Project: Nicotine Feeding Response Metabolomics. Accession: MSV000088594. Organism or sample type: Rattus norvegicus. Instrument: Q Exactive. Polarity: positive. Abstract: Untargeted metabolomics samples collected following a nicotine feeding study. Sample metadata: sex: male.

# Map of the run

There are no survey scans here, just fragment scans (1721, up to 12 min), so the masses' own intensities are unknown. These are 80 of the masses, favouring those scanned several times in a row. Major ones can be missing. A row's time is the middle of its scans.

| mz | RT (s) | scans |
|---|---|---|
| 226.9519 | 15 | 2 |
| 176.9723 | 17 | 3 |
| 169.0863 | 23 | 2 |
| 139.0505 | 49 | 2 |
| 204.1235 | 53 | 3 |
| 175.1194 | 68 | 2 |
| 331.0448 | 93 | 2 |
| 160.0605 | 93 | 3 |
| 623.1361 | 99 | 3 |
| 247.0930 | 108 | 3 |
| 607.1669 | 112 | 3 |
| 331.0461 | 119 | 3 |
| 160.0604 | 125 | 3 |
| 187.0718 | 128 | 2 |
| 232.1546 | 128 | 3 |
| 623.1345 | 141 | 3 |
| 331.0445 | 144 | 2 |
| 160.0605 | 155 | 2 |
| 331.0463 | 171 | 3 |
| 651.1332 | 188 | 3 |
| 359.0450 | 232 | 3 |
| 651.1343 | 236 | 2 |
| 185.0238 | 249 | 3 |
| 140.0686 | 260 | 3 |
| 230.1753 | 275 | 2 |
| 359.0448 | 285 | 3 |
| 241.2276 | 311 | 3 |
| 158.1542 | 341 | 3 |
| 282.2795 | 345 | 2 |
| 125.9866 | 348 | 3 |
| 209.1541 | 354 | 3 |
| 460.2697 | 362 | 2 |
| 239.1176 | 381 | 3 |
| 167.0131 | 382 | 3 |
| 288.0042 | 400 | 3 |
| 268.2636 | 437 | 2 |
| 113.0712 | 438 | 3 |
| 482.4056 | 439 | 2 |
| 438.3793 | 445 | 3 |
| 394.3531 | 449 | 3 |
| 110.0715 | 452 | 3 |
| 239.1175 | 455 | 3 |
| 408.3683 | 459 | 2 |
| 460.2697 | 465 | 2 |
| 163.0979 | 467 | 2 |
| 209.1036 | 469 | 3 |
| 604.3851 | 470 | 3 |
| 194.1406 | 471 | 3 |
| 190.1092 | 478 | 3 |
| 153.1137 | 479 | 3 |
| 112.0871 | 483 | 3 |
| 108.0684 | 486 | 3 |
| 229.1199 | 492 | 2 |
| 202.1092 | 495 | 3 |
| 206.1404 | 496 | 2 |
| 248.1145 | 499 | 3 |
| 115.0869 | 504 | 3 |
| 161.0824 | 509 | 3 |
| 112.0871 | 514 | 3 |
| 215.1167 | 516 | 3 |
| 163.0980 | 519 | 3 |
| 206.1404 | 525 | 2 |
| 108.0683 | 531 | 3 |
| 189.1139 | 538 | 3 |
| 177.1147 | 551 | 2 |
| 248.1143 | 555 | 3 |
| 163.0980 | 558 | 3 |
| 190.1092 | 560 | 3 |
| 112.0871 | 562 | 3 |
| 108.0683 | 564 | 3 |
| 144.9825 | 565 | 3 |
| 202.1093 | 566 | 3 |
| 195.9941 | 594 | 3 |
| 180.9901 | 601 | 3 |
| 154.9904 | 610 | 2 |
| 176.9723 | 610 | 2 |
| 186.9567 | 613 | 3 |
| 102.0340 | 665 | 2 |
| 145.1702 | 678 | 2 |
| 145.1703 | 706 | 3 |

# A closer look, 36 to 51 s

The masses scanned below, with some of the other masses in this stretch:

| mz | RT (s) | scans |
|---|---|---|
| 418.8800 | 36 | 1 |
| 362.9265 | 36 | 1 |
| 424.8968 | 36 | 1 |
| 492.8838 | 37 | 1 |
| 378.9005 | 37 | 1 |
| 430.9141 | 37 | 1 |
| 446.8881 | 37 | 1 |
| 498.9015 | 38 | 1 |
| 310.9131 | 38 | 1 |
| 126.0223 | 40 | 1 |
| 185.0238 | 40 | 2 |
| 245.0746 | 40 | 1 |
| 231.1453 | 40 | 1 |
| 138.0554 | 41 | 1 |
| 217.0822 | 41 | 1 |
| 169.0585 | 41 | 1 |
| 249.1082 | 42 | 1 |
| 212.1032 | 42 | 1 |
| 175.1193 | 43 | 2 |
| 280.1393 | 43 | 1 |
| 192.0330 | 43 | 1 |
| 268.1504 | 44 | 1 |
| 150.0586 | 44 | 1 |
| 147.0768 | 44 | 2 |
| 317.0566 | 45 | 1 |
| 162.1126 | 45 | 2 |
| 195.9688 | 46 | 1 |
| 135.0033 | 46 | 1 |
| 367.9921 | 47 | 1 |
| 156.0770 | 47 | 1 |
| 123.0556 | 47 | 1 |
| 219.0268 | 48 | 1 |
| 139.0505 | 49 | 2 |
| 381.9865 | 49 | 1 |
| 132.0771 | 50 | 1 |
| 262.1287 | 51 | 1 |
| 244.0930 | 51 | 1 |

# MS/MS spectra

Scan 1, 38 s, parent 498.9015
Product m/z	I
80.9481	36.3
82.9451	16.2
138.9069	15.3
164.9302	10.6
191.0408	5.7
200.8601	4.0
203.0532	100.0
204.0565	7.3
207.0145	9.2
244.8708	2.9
Likely salt cluster ion.

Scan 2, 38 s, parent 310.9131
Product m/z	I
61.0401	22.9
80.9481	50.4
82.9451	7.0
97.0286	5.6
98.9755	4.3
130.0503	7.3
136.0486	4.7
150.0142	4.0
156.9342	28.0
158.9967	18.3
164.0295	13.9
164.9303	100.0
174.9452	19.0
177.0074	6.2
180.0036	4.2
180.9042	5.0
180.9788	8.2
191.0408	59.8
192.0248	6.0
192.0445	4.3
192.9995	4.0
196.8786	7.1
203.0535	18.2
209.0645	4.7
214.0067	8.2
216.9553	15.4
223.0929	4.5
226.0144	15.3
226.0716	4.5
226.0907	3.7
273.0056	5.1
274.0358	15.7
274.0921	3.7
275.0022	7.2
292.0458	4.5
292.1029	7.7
Likely inorganic or metal-containing ion. This scan alone may not settle the call.

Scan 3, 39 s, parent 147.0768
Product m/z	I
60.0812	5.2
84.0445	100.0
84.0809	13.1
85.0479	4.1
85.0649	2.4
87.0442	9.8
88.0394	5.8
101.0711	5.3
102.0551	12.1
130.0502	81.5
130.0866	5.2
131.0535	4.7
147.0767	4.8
Neutral formula C5H10N2O3 ([M+H]+); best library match Glutamine, SMILES N=C(O)CCC(N)C(=O)O. Stereochemistry is not determined.
Peaks: 84.0445: C4H6NO+ (CH5NO2 lost); 101.0711: C4H9N2O+ (CH2O2 lost); 102.0551: C4H8NO2+ (CH3NO lost); 130.0502: C5H8NO3+ (NH3 lost); 147.0767: C5H11N2O3+ (precursor)

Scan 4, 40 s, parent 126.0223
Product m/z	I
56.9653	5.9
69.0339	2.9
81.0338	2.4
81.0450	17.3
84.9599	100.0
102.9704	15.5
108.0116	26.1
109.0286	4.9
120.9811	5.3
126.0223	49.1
Composition C2H8NO3S+; not identified further. Some main peaks are unassigned, so the spectrum may be mixed.

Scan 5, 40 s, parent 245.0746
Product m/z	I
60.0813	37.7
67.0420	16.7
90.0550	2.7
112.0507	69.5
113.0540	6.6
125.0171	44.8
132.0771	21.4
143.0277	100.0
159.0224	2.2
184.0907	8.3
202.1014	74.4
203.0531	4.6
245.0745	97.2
Composition C7H14N2NaO6+; not identified further. This ion alone may not settle the call.

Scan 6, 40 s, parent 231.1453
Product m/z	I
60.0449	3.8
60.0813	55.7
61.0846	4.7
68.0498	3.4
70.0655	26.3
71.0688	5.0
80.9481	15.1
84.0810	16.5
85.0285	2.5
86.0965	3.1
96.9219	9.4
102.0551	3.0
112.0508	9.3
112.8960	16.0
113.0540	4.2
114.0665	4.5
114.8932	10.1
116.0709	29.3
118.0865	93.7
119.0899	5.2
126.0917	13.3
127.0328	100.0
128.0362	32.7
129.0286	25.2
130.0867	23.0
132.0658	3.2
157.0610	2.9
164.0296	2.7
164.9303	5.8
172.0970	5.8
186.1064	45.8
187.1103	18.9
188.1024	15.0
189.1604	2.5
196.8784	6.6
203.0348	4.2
Best ion formula, uncertain: C9H19N4O3+. This spectrum alone may not be enough to confirm it.
Peaks: 60.0813: C3H10N+; 70.0655: C4H8N+; 84.0810: C5H10N+; 112.0508: C4H6N3O+; 114.0665: C4H8N3O+; 116.0709: C5H10NO2+; 118.0865: C5H12NO2+; 126.0917: C7H12NO+; 130.0867: C6H12NO2+; 172.0970: C8H14NO3+ (CH5N3 lost); 188.1024: C7H14N3O3+ (C2H5N lost)
Chance of each structure for C9H19N4O3 [M]+: C[N+](C)(C)CC(=O)OCCOCCN=[N+]=[N-] (in silico), p=10%; something else, p=90%

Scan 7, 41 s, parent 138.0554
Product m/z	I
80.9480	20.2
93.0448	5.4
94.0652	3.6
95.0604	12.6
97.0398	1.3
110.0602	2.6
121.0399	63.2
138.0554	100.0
Best ion formula, uncertain: C7H8NO2+.

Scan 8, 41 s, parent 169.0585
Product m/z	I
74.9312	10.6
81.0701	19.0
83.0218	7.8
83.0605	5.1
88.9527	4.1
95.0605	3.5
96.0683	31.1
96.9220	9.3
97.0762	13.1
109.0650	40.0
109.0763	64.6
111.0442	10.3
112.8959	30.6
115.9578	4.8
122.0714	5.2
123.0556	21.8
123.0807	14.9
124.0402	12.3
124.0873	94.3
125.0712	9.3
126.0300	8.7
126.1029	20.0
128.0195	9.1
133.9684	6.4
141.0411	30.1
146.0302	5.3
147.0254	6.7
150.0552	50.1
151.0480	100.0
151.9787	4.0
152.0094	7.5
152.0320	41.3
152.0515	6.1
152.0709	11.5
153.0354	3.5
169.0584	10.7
Appears at about the same time as scan 3, and together they fit one molecule, C5H10N2O3, as [M+H]+ there and [M+Na]+ here. So this ion is probably C5H10N2NaO3+.

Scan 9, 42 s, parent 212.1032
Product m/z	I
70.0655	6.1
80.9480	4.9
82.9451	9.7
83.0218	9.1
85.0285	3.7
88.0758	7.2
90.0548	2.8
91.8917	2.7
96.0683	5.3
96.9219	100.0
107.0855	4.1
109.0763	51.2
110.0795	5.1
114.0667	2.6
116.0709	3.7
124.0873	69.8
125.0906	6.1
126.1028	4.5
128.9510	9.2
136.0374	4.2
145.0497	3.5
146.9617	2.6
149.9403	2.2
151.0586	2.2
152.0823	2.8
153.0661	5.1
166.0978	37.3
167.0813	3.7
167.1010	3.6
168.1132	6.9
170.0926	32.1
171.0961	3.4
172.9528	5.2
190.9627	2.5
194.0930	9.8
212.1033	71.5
[M+H]+ of C9H13N3O3; best candidate, uncertain: N-Acetyl-3-methylhistidine, CC(=O)NC(Cc1cncn1C)C(=O)O.
Peaks: 70.0655: C4H8N+; 88.0758: C4H10NO+; 107.0855: C8H11+; 109.0763: C6H9N2+; 124.0873: C6H10N3+ (C3H4O3 lost); 126.1028: C6H12N3+ (C3H2O3 lost); 153.0661: C7H9N2O2+ (C2H5NO lost); 166.0978: C8H12N3O+ (CH2O2 lost); 168.1132: C8H14N3O+ (CO2 lost); 170.0926: C7H12N3O2+ (C2H2O lost); 194.0930: C9H12N3O2+ (H2O lost); 212.1033: C9H14N3O3+ (precursor)
Chance of each structure for C9H13N3O3 [M+H]+: N-Acetyl-3-methylhistidine, CC(=O)NC(Cc1cncn1C)C(=O)O, p=55%; N-Acetyl-1-methyl-histidine, CC(=O)NC(Cc1cn(C)cn1)C(=O)O, p=13%; something else, p=32%

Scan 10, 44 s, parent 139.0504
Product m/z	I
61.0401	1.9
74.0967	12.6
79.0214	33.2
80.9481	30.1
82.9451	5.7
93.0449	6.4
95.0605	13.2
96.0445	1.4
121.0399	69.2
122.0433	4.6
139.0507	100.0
[M+H]+ of C6H6N2O2, probably Urocanic acid, O=C(O)C=Cc1cnc[nH]1.
Peaks: 93.0449: C5H5N2+ (CH2O2 lost); 95.0605: C5H7N2+ (CO2 lost); 121.0399: C6H5N2O+ (H2O lost); 139.0507: C6H7N2O2+ (precursor)
Chance of each structure for C6H6N2O2 [M+H]+: Urocanic acid, O=C(O)C=Cc1cnc[nH]1, p=84%; something else, p=16%

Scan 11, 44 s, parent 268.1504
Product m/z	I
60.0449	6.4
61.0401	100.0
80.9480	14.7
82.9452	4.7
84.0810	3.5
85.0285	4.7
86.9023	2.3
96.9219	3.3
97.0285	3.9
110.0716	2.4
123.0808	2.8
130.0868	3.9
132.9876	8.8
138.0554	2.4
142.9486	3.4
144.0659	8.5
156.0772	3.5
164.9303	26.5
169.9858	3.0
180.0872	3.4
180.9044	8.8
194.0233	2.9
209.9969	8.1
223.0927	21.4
Ranked ion formulas (unconfirmed): C9H22N3O6+ 0.11. Neutral losses: C2H7N to 223.0927. By mass alone: 144.0659 C6H10NO3+, 60.0449 C2H6NO+.

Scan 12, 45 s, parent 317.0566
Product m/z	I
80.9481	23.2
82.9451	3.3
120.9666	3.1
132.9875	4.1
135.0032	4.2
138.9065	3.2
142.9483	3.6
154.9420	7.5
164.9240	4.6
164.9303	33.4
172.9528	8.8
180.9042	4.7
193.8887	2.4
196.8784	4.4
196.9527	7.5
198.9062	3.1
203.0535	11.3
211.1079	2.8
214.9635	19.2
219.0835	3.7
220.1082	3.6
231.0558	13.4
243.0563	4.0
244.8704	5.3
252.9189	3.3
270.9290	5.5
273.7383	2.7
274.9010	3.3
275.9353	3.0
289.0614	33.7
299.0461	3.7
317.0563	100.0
Neutral losses: H2O to 299.0461, CO to 289.0614, C2H2O3 to 243.0563, C3H2O3 to 231.0558.

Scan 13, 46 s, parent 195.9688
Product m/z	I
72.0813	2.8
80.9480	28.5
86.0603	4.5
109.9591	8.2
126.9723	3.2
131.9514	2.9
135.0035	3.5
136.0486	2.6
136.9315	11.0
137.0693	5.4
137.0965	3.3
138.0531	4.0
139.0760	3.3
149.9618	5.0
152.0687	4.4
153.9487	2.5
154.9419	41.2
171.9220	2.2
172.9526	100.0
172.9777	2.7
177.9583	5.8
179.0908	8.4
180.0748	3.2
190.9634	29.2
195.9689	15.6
Likely inorganic or metal-containing ion.

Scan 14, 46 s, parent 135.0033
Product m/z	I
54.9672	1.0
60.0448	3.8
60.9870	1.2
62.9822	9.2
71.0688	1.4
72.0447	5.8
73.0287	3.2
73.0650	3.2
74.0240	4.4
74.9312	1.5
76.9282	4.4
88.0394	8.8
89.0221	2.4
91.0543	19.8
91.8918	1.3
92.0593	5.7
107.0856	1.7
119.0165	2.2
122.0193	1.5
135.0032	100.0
Unassigned.

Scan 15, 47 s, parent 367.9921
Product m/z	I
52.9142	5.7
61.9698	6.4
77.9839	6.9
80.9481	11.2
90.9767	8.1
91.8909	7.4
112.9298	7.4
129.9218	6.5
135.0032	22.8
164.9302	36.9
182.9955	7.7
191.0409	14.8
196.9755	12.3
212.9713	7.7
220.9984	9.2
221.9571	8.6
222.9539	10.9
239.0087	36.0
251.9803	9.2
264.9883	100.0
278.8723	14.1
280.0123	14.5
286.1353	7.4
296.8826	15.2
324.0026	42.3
Likely metal adduct ion. This scan alone may not settle the call.

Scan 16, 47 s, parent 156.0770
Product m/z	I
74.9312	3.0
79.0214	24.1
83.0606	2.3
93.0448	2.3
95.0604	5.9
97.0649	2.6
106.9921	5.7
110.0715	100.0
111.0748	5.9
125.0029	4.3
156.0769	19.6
[M+H]+ of C6H9N3O2, probably histidine, NC(Cc1c[nH]cn1)C(=O)O.
Peaks: 95.0604: C5H7N2+ (CH3NO2 lost); 110.0715: C5H8N3+ histidine immonium; 156.0769: C6H10N3O2+ (precursor)
Chance of each structure for C6H9N3O2 [M+H]+: histidine, NC(Cc1c[nH]cn1)C(=O)O, p=89%; something else, p=11%

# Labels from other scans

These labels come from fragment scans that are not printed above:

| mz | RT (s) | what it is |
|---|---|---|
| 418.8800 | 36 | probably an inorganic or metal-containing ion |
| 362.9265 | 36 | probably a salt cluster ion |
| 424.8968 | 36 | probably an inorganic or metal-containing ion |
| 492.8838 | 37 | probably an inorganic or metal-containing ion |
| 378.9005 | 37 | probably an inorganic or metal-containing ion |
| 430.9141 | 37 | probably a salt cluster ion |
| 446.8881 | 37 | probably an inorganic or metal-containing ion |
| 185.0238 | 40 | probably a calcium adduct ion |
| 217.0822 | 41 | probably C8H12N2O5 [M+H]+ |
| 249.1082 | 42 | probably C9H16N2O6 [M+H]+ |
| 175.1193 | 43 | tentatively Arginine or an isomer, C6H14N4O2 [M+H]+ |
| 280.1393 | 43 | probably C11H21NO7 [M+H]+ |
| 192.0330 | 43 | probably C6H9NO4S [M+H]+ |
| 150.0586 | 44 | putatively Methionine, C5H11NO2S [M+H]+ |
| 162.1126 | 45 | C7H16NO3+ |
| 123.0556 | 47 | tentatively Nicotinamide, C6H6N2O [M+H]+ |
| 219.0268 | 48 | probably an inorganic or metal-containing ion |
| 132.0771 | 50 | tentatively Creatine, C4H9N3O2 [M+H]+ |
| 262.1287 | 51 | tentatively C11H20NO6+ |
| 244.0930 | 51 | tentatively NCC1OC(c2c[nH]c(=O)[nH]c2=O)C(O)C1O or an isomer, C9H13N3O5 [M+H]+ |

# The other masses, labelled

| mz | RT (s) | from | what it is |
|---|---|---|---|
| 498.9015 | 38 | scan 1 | probably a salt cluster ion |
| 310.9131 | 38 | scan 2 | probably an inorganic or metal-containing ion |
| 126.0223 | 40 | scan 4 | probably C2H8NO3S+ (the spectrum may be mixed) |
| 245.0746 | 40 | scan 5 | probably C7H14N2NaO6+ |
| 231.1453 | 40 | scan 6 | tentatively C9H19N4O3+ |
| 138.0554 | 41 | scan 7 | tentatively C7H8NO2+ |
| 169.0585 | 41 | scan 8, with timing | probably [M+Na]+ of the molecule that gives 147.0768 (putatively Glutamine) |
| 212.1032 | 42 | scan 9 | tentatively N-Acetyl-3-methylhistidine, C9H13N3O3 [M+H]+ |
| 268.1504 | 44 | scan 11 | unknown |
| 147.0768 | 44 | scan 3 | putatively Glutamine, C5H10N2O3 [M+H]+ |
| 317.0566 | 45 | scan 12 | unknown |
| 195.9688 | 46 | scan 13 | probably an inorganic or metal-containing ion |
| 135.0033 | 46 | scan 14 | unknown |
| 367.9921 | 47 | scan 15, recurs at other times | probably a metal adduct ion (perhaps background, or a peak's tail) |
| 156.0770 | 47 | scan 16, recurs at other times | likely histidine, C6H9N3O2 [M+H]+ (perhaps background, or a peak's tail) |
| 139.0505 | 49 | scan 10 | likely Urocanic acid, C6H6N2O2 [M+H]+ |
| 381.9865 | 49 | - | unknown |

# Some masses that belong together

- At 44 s, 2 masses probably come from one molecule, putatively Glutamine (C5H10N2O3): 147.0768 [M+H]+ and 169.0585 [M+Na]+.